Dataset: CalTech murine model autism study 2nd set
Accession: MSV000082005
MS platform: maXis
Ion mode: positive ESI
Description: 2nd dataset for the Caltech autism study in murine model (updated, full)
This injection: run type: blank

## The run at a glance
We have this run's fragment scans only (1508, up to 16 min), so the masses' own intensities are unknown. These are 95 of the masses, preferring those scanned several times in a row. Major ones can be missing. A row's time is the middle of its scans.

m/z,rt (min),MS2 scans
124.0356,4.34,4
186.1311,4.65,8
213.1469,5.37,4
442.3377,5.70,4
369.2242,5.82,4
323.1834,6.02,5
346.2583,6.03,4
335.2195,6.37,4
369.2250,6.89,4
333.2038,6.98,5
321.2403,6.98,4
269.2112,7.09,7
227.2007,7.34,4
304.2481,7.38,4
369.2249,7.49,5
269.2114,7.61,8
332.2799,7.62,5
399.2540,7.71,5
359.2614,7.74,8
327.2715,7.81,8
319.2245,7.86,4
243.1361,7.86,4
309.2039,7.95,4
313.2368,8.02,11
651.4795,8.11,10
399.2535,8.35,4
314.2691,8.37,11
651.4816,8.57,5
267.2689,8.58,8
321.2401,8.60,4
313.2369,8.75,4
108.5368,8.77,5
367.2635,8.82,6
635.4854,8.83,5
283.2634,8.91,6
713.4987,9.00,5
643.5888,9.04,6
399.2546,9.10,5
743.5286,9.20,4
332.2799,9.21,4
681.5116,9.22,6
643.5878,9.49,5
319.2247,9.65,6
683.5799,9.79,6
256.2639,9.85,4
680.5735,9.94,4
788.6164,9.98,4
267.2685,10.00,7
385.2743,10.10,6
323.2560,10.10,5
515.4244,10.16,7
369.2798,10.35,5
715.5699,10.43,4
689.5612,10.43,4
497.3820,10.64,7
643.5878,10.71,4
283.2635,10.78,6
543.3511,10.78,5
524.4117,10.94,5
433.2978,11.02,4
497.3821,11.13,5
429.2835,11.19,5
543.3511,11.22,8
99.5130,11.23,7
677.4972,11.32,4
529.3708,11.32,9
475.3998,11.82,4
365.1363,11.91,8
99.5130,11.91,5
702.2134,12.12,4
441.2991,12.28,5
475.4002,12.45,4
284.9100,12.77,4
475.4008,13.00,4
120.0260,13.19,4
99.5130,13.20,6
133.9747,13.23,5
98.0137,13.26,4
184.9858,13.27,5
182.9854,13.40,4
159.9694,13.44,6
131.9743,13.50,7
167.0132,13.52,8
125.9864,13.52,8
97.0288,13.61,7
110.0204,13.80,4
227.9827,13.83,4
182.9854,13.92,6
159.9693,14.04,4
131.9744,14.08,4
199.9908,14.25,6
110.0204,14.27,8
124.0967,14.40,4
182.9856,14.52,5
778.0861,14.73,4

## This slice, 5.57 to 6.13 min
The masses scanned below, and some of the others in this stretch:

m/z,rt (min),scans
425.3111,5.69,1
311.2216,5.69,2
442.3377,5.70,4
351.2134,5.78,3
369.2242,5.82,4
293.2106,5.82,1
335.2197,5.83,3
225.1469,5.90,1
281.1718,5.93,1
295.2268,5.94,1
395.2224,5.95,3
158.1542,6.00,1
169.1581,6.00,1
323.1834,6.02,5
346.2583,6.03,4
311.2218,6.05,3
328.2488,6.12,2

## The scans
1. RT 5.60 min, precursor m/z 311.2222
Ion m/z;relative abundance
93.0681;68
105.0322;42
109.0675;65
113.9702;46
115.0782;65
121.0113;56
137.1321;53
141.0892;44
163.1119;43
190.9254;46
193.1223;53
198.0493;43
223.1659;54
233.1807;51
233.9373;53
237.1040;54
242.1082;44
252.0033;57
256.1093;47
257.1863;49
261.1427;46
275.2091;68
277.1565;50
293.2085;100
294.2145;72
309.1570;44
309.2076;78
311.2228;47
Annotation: Ion formula C18H31O4+; adduct and structure open. Much of the strong signal is not assigned to this ion.

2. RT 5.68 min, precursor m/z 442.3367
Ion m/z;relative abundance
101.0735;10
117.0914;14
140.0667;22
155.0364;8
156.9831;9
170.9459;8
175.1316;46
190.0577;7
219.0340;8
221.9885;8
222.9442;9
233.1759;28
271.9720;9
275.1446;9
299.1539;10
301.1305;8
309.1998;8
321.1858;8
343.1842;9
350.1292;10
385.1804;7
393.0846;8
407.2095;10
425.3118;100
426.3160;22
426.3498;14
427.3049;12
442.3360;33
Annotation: Ion formula probably C21H48NO8+. Another ion of the same compound would help confirm this.
Annotated peaks: 117.0914 C6H13O2+ | 233.1759 C12H25O4+ | 425.3118 C21H45O8+ (NH3 lost) | 442.3360 C21H48NO8+ precursor

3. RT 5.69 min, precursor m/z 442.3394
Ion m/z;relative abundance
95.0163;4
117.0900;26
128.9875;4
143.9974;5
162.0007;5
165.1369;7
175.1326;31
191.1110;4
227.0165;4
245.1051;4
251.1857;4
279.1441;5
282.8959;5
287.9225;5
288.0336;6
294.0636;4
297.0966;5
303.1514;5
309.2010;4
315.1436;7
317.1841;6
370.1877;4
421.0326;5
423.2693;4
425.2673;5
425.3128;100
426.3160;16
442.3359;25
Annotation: Ion formula probably C21H48NO8+. Another ion of the same compound would help confirm this.
Annotated peaks: 117.0900 C6H13O2+ | 175.1326 C9H19O3+ | 251.1857 C12H27O5+ (C9H21NO3 lost) | 425.3128 C21H45O8+ (NH3 lost) | 442.3359 C21H48NO8+ precursor

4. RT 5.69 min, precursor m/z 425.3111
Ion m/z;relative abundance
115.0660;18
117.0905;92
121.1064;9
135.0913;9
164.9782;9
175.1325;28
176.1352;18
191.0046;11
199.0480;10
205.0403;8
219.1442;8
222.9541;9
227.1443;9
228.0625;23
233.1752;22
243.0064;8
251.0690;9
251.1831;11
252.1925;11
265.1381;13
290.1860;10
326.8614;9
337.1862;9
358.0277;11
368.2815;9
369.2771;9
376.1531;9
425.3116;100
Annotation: Tentatively PPG (7), CC(O)COC(C)COC(C)COC(C)COC(C)COC(C)COC(C)CO (C21H44O8, [M+H]+).

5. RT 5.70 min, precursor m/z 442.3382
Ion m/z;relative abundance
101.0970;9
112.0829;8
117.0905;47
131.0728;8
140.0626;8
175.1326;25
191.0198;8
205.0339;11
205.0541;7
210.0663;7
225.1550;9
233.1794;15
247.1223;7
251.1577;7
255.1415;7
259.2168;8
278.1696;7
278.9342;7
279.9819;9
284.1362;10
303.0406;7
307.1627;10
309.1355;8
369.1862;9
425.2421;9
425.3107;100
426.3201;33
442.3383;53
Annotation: Comes out with scan 4, and the two masses fit one molecule, C21H44O8, as [M+H]+ there and [M+NH4]+ here. So this ion is probably C21H48NO8+.
Annotated peaks: 101.0970 C6H13O+ | 117.0905 C6H13O2+ | 175.1326 C9H19O3+ | 233.1794 C15H23NO+• | 425.3107 C21H45O8+ (NH3 lost) | 442.3383 C21H48NO8+ precursor

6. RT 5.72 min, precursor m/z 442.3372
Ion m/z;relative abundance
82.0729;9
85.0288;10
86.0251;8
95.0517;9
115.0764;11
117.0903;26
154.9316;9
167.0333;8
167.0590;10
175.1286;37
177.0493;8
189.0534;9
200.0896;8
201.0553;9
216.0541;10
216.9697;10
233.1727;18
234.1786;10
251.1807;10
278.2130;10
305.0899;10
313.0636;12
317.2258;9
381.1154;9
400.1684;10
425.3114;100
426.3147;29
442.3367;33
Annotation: Appears at about the same time as scan 4, and together they fit one molecule, C21H44O8, as [M+H]+ there and [M+NH4]+ here. That would make the ion C21H48NO8+.
Annotated peaks: 85.0288 C4H5O2+ | 115.0764 C6H11O2+ | 117.0903 C6H13O2+ | 425.3114 C21H45O8+ (NH3 lost) | 442.3367 C21H48NO8+ precursor

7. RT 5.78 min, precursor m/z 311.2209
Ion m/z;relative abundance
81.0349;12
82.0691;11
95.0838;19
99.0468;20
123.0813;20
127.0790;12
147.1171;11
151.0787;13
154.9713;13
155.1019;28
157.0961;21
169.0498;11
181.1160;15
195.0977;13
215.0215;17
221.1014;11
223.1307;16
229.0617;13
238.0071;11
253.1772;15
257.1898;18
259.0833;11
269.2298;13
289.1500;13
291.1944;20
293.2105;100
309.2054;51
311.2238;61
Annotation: Ion formula probably C18H31O4+. This scan alone may not settle the call.

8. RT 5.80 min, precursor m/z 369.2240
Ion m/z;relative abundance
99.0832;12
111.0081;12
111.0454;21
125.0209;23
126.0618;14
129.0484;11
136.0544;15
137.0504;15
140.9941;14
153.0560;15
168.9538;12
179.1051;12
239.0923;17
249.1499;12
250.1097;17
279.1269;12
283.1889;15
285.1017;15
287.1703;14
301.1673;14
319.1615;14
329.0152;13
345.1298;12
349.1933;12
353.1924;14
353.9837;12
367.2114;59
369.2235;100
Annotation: Small ions: 111.0454 C6H7O2+, 111.0081 C5H3O3+.

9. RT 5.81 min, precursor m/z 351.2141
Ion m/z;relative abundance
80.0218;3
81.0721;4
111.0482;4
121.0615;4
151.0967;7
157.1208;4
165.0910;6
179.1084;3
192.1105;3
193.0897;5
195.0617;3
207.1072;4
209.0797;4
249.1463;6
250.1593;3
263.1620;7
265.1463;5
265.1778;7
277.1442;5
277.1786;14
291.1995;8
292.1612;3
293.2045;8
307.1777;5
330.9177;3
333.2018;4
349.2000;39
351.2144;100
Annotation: Ion formula probably C18H32NaO5+. The call may need more than this one scan.

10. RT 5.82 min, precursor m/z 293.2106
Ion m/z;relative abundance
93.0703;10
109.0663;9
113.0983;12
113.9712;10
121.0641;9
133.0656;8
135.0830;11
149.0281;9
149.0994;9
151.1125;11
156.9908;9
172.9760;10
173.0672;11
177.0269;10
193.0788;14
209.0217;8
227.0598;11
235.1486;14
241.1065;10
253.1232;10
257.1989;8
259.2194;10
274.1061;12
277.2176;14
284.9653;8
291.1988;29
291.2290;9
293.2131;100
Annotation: Ion formula probably C18H29O3+.

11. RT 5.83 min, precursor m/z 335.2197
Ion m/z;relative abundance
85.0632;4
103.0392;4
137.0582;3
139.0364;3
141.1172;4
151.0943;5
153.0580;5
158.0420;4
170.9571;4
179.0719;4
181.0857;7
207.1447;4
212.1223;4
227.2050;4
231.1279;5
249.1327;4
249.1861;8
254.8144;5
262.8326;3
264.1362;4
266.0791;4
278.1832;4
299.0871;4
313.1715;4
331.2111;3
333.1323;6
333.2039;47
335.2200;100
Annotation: Ion formula probably C20H31O4+. This scan alone may not settle the call.

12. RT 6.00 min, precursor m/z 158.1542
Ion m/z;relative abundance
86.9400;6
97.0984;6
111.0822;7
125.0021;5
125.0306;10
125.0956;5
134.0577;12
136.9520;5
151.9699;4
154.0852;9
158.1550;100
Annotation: Ion formula probably C9H20NO+. This scan alone may not settle the call.

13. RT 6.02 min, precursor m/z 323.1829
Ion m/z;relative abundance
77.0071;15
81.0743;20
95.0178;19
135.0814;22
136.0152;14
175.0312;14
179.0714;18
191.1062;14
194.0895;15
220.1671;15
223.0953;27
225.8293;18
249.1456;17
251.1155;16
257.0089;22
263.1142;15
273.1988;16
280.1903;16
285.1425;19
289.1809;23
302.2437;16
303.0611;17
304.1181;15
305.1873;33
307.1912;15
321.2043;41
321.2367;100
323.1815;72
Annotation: Unassigned.

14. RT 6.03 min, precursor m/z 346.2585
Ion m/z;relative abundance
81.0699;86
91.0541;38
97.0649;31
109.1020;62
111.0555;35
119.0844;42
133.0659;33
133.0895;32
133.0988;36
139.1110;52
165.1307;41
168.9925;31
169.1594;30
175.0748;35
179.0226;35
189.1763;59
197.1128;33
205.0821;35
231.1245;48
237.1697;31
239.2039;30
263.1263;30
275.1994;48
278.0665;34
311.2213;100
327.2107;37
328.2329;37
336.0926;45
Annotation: Precursor loses H2O + NH3 to 311.2213. Small ions: 111.0555 C5H7N2O+, 109.1020 C8H13+, 91.0541 C7H7+, 81.0699 C6H9+. Ranked ion formulas (unconfirmed): C18H36NO5+ 0.41.

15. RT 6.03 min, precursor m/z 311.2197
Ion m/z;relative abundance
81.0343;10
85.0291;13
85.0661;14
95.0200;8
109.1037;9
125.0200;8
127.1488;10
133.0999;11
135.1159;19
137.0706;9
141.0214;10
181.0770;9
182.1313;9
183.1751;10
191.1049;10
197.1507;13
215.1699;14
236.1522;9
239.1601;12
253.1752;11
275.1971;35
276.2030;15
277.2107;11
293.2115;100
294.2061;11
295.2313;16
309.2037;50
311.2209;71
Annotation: Ion formula probably C18H31O4+. This scan alone may not settle the call.

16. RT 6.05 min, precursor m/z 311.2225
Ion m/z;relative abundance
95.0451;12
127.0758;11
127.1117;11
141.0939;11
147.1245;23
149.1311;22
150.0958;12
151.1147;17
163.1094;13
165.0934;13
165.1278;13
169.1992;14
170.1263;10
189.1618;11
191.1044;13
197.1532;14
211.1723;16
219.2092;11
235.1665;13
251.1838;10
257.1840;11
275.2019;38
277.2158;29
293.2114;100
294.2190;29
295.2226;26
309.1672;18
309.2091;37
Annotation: Ion C18H31O4+, likely [M+H]+ of C18H30O4; structure open.

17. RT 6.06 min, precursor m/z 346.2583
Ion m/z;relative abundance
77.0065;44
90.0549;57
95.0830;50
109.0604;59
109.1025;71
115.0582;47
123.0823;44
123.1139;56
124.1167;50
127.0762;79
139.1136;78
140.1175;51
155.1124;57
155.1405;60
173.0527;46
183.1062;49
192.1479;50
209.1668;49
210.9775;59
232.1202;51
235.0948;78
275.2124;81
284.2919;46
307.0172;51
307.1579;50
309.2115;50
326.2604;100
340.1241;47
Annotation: Ion formula probably C18H36NO5+. Much of the strong signal is not assigned to this ion.

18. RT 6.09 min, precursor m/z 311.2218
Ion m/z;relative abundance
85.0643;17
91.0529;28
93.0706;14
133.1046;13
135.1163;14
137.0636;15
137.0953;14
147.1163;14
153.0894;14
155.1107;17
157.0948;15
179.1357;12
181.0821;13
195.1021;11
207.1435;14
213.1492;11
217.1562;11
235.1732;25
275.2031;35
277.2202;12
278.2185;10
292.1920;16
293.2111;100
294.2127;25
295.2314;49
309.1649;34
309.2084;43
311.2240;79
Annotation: Ion formula probably C18H31O4+.

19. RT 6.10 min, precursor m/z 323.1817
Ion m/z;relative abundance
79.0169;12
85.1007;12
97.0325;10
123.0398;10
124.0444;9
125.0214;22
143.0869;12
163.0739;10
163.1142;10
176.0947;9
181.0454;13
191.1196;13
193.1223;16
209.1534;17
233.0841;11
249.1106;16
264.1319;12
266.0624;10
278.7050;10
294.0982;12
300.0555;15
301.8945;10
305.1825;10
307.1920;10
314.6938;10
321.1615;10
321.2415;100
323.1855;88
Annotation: Small ions: 143.0869 C11H11+, 85.1007 C6H13+.

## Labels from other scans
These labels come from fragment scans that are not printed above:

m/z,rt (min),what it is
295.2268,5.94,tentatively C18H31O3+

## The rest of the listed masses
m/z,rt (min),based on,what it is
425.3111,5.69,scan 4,"tentatively PPG (7), C21H44O8 [M+H]+, usually a lab contaminant"
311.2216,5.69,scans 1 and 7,probably C18H31O4+ (the spectrum may be mixed)
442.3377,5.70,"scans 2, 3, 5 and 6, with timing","probably [M+NH4]+ of the molecule that gives 425.3111 (tentatively PPG (7)), usually a lab contaminant"
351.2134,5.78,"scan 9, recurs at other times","tentatively C18H32NaO5+ (perhaps background, or a peak's tail)"
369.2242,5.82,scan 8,unassigned
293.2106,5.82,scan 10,tentatively C18H29O3+
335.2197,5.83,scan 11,tentatively C20H31O4+
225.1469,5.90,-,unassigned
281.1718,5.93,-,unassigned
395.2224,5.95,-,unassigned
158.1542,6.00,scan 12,tentatively C9H20NO+
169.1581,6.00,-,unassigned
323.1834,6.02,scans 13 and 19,unassigned
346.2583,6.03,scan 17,tentatively C18H36NO5+ (the spectrum may be mixed)
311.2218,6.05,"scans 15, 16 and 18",probably C18H30O4 [M+H]+
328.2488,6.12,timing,probably [M+NH4]+ of the molecule that gives 311.2218 (C18H30O4)

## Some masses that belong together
- At 5.69 min, 2 masses probably come from one molecule, tentatively PPG (7) (C21H44O8), usually a lab contaminant: 425.3111 [M+H]+ and 442.3377 [M+NH4]+.
- At 6.05 min, 2 masses probably come from one molecule, C18H30O4: 311.2218 [M+H]+ and 328.2488 [M+NH4]+.